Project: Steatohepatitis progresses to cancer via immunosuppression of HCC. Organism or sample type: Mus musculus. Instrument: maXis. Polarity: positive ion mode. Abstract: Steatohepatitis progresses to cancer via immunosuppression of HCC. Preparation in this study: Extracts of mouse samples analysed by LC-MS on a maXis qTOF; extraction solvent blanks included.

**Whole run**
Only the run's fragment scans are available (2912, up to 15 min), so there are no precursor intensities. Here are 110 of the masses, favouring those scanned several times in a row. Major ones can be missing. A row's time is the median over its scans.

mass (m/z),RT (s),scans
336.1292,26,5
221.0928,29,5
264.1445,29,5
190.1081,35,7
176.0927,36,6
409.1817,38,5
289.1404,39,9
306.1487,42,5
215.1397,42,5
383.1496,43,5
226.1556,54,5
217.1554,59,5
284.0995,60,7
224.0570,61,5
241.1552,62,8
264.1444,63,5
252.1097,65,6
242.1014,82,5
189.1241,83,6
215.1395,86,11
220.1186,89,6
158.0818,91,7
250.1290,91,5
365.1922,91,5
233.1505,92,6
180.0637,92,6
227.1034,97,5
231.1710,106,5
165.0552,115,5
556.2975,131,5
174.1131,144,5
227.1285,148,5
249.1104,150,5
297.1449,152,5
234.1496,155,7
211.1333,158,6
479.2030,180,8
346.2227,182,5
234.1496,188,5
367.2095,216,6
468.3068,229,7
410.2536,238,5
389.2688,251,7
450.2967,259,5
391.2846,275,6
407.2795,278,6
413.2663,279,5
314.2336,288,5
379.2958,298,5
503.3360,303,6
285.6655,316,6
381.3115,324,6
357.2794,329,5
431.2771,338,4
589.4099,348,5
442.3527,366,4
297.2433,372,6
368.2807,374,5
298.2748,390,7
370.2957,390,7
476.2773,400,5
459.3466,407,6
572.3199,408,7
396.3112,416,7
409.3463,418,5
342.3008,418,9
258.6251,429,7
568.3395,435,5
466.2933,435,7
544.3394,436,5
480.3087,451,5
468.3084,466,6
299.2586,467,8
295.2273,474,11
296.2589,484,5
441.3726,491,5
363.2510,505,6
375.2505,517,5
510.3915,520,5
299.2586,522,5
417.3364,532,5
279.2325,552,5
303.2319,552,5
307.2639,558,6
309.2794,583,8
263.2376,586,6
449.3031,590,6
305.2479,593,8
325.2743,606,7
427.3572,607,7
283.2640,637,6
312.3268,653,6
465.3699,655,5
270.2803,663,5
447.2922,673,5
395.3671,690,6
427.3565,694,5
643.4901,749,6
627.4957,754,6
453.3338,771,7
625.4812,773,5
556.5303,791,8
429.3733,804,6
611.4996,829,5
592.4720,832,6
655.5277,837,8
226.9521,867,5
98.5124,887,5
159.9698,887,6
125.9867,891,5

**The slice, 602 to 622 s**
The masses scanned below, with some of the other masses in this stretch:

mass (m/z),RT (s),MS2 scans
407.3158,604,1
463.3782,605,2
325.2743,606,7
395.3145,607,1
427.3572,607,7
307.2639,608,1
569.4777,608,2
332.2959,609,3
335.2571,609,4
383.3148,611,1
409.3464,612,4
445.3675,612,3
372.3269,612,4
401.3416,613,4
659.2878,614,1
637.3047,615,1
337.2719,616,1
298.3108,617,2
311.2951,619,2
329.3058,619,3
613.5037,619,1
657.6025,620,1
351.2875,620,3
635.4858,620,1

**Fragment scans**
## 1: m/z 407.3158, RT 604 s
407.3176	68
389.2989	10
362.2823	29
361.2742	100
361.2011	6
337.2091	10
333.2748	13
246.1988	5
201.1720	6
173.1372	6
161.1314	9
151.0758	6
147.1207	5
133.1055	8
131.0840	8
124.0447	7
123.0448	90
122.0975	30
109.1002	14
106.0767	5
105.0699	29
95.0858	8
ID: Ion C25H43O4+, likely [M+H]+ of C25H42O4; structure open. Confidence 0.91.
Fragment ions: 95.0858 C7H11+ | 105.0699 C8H9+ | 109.1002 C8H13+ | 123.0448 C7H7O2+ | 151.0758 C9H11O2+ | 161.1314 C12H17+ | 361.2742 C23H37O3+ (C2H6O lost) | 362.2823 C23H38O3+• | 407.3176 precursor

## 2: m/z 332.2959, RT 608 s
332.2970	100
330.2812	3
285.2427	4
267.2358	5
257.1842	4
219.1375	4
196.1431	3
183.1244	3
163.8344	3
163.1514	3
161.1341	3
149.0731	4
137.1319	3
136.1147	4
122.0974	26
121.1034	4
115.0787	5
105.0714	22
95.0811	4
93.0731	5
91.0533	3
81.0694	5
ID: Ion C22H38NO+, likely [M+H]+ of C22H37NO; structure open.

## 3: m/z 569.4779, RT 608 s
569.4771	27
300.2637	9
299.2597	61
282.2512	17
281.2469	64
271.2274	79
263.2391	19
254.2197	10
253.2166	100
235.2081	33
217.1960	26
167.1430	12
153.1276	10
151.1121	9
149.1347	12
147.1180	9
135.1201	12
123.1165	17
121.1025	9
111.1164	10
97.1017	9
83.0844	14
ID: Best ion formula, uncertain: C34H65O6+. Confidence 0.69.
Fragment ions: 83.0844 C6H11+ | 97.1017 C7H13+ | 111.1164 C8H15+ | 121.1025 C9H13+ | 123.1165 C9H15+ | 147.1180 C11H15+ | 151.1121 C10H15O+ | 153.1276 C10H17O+ | 167.1430 C11H19O+ | 217.1960 C16H25+ | 253.2166 C16H29O2+ | 263.2391 C18H31O+ | 271.2274 C16H31O3+ | 281.2469 C18H33O2+ | 299.2597 C18H35O3+ | 569.4771 precursor

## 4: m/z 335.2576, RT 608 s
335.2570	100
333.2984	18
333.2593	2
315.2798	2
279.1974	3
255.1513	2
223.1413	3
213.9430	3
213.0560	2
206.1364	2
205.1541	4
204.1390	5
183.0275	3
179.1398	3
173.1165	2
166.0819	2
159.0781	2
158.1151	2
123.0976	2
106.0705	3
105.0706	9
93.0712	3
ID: Best ion formula, uncertain: C21H35O3+.

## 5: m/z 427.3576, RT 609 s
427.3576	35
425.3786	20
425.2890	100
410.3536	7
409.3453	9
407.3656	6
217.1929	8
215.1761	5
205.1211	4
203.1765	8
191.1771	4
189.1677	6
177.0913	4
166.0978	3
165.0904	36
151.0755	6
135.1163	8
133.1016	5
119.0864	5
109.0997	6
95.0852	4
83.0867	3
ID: Best ion formula, uncertain: C29H47O2+. Some main peaks are unassigned, so the spectrum may be mixed.

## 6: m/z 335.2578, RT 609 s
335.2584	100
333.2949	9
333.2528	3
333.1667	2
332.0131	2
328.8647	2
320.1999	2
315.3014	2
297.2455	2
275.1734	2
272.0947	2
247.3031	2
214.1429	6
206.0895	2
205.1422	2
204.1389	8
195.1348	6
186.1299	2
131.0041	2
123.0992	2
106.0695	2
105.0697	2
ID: Small ions: 105.0697 C8H9+.

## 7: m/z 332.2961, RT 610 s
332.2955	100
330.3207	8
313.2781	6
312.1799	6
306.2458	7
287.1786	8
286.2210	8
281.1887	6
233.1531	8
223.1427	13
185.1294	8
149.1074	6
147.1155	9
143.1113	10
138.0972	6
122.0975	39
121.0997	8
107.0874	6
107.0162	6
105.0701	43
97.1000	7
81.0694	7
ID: Tentatively phenylethylamide 331, CCCCCCCCCCCCCC(=O)NCCc1ccccc1 or a related isomer (C22H37NO, [M+H]+).

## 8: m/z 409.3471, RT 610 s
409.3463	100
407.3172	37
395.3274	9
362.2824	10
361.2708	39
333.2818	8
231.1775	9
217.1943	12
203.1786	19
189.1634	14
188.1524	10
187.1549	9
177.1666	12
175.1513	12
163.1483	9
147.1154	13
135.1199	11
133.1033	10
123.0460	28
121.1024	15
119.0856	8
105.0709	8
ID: Best ion formula, uncertain: C29H45O+. This scan alone may not settle the call.

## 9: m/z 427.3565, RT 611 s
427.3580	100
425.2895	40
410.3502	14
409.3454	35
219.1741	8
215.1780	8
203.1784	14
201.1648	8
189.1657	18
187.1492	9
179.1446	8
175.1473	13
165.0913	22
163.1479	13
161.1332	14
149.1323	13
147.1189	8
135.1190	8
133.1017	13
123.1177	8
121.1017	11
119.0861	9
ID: Ion C29H47O2+, likely [M+H]+ of C29H46O2; structure open. Confidence 0.77.
Fragment ions: 119.0861 C9H11+ | 121.1017 C9H13+ | 123.1177 C9H15+ | 133.1017 C10H13+ | 149.1323 C11H17+ | 161.1332 C12H17+ | 163.1479 C12H19+ | 165.0913 C10H13O2+ | 175.1473 C13H19+ | 179.1446 C12H19O+ | 187.1492 C14H19+ | 201.1648 C15H21+ | 203.1784 C15H23+ | 219.1741 C15H23O+ | 409.3454 C29H45O+ (H2O lost) | 427.3580 precursor

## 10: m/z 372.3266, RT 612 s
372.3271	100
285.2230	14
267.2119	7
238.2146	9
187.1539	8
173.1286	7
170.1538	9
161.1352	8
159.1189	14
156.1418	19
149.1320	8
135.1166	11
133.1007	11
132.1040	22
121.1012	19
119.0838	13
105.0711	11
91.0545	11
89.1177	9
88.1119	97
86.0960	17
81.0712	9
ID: [M+H]+ of C25H41NO; probably amylamine-C20:5, CCC=CCC=CCC=CCC=CCC=CCCCC(=O)NCCCCC or a near isomer. Confidence 0.75.
Fragment ions: 81.0712 C6H9+ | 86.0960 C5H12N+ | 88.1119 C5H14N+ | 91.0545 C7H7+ | 105.0711 C8H9+ | 121.1012 C9H13+ | 133.1007 C10H13+ | 135.1166 C10H15+ | 149.1320 C11H17+ | 170.1538 C10H20NO+ | 285.2230 C20H29O+ (C5H13N lost) | 372.3271 precursor
Possible structures for C25H41NO [M+H]+ (probability): 0.43 amylamine-C20:5, CCC=CCC=CCC=CCC=CCC=CCCCC(=O)NCCCCC | 0.57 none of these

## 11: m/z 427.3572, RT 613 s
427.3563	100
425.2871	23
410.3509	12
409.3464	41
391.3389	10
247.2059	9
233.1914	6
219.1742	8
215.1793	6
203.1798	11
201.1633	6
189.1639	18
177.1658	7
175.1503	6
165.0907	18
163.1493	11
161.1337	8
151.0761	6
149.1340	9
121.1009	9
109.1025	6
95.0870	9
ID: Ion C29H47O2+, likely [M+H]+ of C29H46O2; structure open. Confidence 0.76.
Fragment ions: 109.1025 C8H13+ | 121.1009 C9H13+ | 151.0761 C9H11O2+ | 161.1337 C12H17+ | 163.1493 C12H19+ | 165.0907 C10H13O2+ | 189.1639 C14H21+ | 201.1633 C15H21+ | 203.1798 C15H23+ | 215.1793 C16H23+ | 219.1742 C15H23O+ | 233.1914 C16H25O+ (C13H22O lost) | 247.2059 C17H27O+ (C12H20O lost) | 391.3389 C29H43+ (2 H2O lost) | 409.3464 C29H45O+ (H2O lost) | 427.3563 precursor

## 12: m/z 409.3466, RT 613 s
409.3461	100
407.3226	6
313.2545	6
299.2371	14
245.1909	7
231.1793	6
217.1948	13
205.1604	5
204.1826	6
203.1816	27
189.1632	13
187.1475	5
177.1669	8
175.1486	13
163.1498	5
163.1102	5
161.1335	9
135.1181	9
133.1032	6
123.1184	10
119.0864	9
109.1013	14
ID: Best ion formula, uncertain: C29H45O+.

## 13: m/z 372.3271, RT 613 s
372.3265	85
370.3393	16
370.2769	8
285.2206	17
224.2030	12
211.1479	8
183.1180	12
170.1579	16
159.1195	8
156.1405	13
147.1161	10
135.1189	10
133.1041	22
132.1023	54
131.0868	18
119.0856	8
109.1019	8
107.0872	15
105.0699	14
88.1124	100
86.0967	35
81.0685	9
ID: [M+H]+ of C25H41NO; probably amylamine-C20:5, CCC=CCC=CCC=CCC=CCC=CCCCC(=O)NCCCCC or a near isomer. Confidence 0.75.
Fragment ions: 86.0967 C5H12N+ | 88.1124 C5H14N+ | 105.0699 C8H9+ | 109.1019 C8H13+ | 119.0856 C9H11+ | 131.0868 C10H11+ | 147.1161 C11H15+ | 183.1180 C14H15+ | 285.2206 C20H29O+ (C5H13N lost) | 372.3265 precursor
Possible structures for C25H41NO [M+H]+ (probability): 0.43 amylamine-C20:5, CCC=CCC=CCC=CCC=CCC=CCCCC(=O)NCCCCC | 0.57 none of these

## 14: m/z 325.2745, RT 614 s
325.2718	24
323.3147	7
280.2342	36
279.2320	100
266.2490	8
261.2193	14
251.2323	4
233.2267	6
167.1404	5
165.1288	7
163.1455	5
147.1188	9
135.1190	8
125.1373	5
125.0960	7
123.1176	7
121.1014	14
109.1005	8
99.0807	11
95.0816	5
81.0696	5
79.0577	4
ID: Tentatively the lipid FA 18:2;O ethyl ester (C20H36O3, [M+H]+). Confidence 0.54.
Fragment ions: 81.0696 C6H9+ | 99.0807 C6H11O+ | 109.1005 C8H13+ | 121.1014 C9H13+ | 123.1176 C9H15+ | 125.0960 C8H13O+ | 165.1288 C11H17O+ (C9H20O2 lost) | 233.2267 C17H29+ (C3H8O3 lost) | 279.2320 C18H31O2+ (C2H6O lost) | 325.2718 precursor

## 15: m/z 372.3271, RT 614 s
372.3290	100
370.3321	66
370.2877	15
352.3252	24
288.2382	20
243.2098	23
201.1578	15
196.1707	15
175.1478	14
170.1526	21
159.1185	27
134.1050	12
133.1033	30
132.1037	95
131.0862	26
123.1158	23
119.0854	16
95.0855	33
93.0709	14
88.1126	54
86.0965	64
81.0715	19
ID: Ion formula C25H42NO+; adduct and structure open. This scan alone may not settle the call.

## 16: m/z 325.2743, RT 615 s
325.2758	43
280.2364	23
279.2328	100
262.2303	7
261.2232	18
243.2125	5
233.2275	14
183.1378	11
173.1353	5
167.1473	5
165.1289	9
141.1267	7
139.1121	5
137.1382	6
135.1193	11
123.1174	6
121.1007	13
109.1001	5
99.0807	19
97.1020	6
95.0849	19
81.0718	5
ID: Tentatively the lipid FA 18:2;O ethyl ester (C20H36O3, [M+H]+). Confidence 0.53.
Fragment ions: 95.0849 C7H11+ | 97.1020 C7H13+ | 99.0807 C6H11O+ | 109.1001 C8H13+ | 121.1007 C9H13+ | 123.1174 C9H15+ | 139.1121 C9H15O+ (C11H22O2 lost) | 141.1267 C9H17O+ (C11H20O2 lost) | 183.1378 C11H19O2+ (C9H18O lost) | 233.2275 C17H29+ (C3H8O3 lost) | 243.2125 C18H27+ | 261.2232 C18H29O+ | 279.2328 C18H31O2+ (C2H6O lost) | 325.2758 precursor

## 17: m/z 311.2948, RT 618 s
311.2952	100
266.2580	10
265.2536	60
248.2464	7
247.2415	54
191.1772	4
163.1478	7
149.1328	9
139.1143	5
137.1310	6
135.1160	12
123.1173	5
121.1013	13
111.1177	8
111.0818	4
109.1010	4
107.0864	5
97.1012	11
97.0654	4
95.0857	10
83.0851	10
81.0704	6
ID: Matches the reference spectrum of FA 18:1 ethyl ester: C20H38O2, ion [M+H]+. The chain is known only by its carbons and double bonds. Compound class: fatty acid ester.
Fragment ions: 81.0704 C6H9+ | 83.0851 C6H11+ | 95.0857 C7H11+ | 97.0654 C6H9O+ | 97.1012 C7H13+ | 107.0864 C8H11+ | 109.1010 C8H13+ | 111.0818 C7H11O+ | 111.1177 C8H15+ | 121.1013 C9H13+ | 123.1173 C9H15+ (C11H24O2 lost) | 135.1160 C10H15+ | 149.1328 C11H17+ | 163.1478 C12H19+ | 247.2415 C18H31+ | 265.2536 C18H33O+ (C2H6O lost) | 311.2952 precursor

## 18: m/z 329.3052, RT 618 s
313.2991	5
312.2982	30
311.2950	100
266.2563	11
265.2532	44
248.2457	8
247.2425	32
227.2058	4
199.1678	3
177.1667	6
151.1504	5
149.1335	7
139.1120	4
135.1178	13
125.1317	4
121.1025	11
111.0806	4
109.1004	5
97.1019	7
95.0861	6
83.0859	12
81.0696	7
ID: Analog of Methyl 12-hydroxyoctadecanoate (CCCCCCC(O)CCCCCCCCCCC(=O)OC); mass difference +14.0157, +CH2. Formula C20H40O3, [M+H]+. Probably one more CH2 (methylated form or homolog); the site is not known. Treat the relationship as a lead only.
Fragment ions: 81.0696 C6H9+ | 83.0859 C6H11+ | 95.0861 C7H11+ | 97.1019 C7H13+ | 109.1004 C8H13+ | 111.0806 C7H11O+ | 121.1025 C9H13+ | 125.1317 C9H17+ | 135.1178 C10H15+ | 139.1120 C9H15O+ | 149.1335 C11H17+ | 247.2425 C18H31+ | 265.2532 C18H33O+ | 311.2950 C20H39O2+ (H2O lost)

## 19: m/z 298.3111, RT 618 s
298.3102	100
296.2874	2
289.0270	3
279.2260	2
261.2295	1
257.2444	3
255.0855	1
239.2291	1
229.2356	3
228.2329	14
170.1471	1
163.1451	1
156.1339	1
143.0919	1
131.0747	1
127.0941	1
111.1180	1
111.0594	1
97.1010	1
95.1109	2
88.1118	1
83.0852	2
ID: Ion C19H40NO+, likely [M+H]+ of C19H39NO; structure open. Confidence 0.83.
Fragment ions: 83.0852 C6H11+ | 88.1118 C5H14N+ | 97.1010 C7H13+ | 111.1180 C8H15+ (C11H25NO lost) | 228.2329 C14H30NO+ (C5H10 lost) | 298.3102 precursor

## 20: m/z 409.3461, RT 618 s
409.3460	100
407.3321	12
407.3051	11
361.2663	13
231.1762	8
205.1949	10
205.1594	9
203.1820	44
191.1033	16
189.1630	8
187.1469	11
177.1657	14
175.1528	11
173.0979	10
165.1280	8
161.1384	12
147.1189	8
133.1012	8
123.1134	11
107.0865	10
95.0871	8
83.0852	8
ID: Ion formula C29H45O+; adduct and structure open. This scan alone may not settle the call. Some main peaks are unassigned, so the spectrum may be mixed.

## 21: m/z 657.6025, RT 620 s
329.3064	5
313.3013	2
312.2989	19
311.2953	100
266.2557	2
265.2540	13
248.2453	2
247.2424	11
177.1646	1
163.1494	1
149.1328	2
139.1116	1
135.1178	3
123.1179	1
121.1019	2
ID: Comes out with scan 18, and together they fit one molecule, C20H40O3, as [M+H]+ there and [2M+H]+ here. So this ion is probably C40H81O6+.
Fragment ions: 247.2424 C18H31+ | 265.2540 C18H33O+ | 311.2953 C20H39O2+ | 329.3064 C20H41O3+

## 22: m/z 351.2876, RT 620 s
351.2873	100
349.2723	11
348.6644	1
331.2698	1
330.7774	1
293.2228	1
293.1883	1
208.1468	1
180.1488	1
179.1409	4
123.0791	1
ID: Elutes with scan 18, and the two masses fit one molecule, C20H40O3, as [M+H]+ there and [M+Na]+ here. So this ion is probably C20H40NaO3+.

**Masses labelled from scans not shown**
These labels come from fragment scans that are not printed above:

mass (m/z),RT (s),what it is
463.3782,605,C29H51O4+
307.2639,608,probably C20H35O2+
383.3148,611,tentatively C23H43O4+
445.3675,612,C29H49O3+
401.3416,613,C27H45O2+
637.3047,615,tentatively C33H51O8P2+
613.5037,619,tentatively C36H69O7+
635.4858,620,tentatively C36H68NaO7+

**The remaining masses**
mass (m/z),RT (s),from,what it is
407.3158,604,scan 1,probably C25H42O4 [M+H]+
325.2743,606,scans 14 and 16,"tentatively FA 18:2;O ethyl ester, C20H36O3 [M+H]+"
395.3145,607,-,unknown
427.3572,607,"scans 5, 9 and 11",probably C29H46O2 [M+H]+
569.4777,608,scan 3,tentatively C34H65O6+
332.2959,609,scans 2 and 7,"tentatively phenylethylamide 331 or an isomer, C22H37NO [M+H]+"
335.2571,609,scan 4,tentatively C21H35O3+
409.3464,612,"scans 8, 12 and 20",tentatively C29H45O+
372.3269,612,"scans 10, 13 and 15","likely amylamine-C20:5 or an isomer, C25H41NO [M+H]+"
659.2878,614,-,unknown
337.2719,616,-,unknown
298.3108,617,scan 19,probably C19H39NO [M+H]+
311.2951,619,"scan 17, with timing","putatively FA 18:1 ethyl ester, C20H38O2 [M+H]+, though it may just be [M+H-H2O]+ of the molecule that gives 329.3058 (C20H40O3)"
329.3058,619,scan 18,probably C20H40O3 [M+H]+
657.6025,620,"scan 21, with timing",probably [2M+H]+ of the molecule that gives 329.3058 (C20H40O3)
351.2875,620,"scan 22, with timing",probably [M+Na]+ of the molecule that gives 329.3058 (C20H40O3)

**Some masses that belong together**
- At 619 s, 3 masses probably come from one molecule, C20H40O3: 329.3058 [M+H]+, 351.2875 [M+Na]+ and 657.6025 [2M+H]+.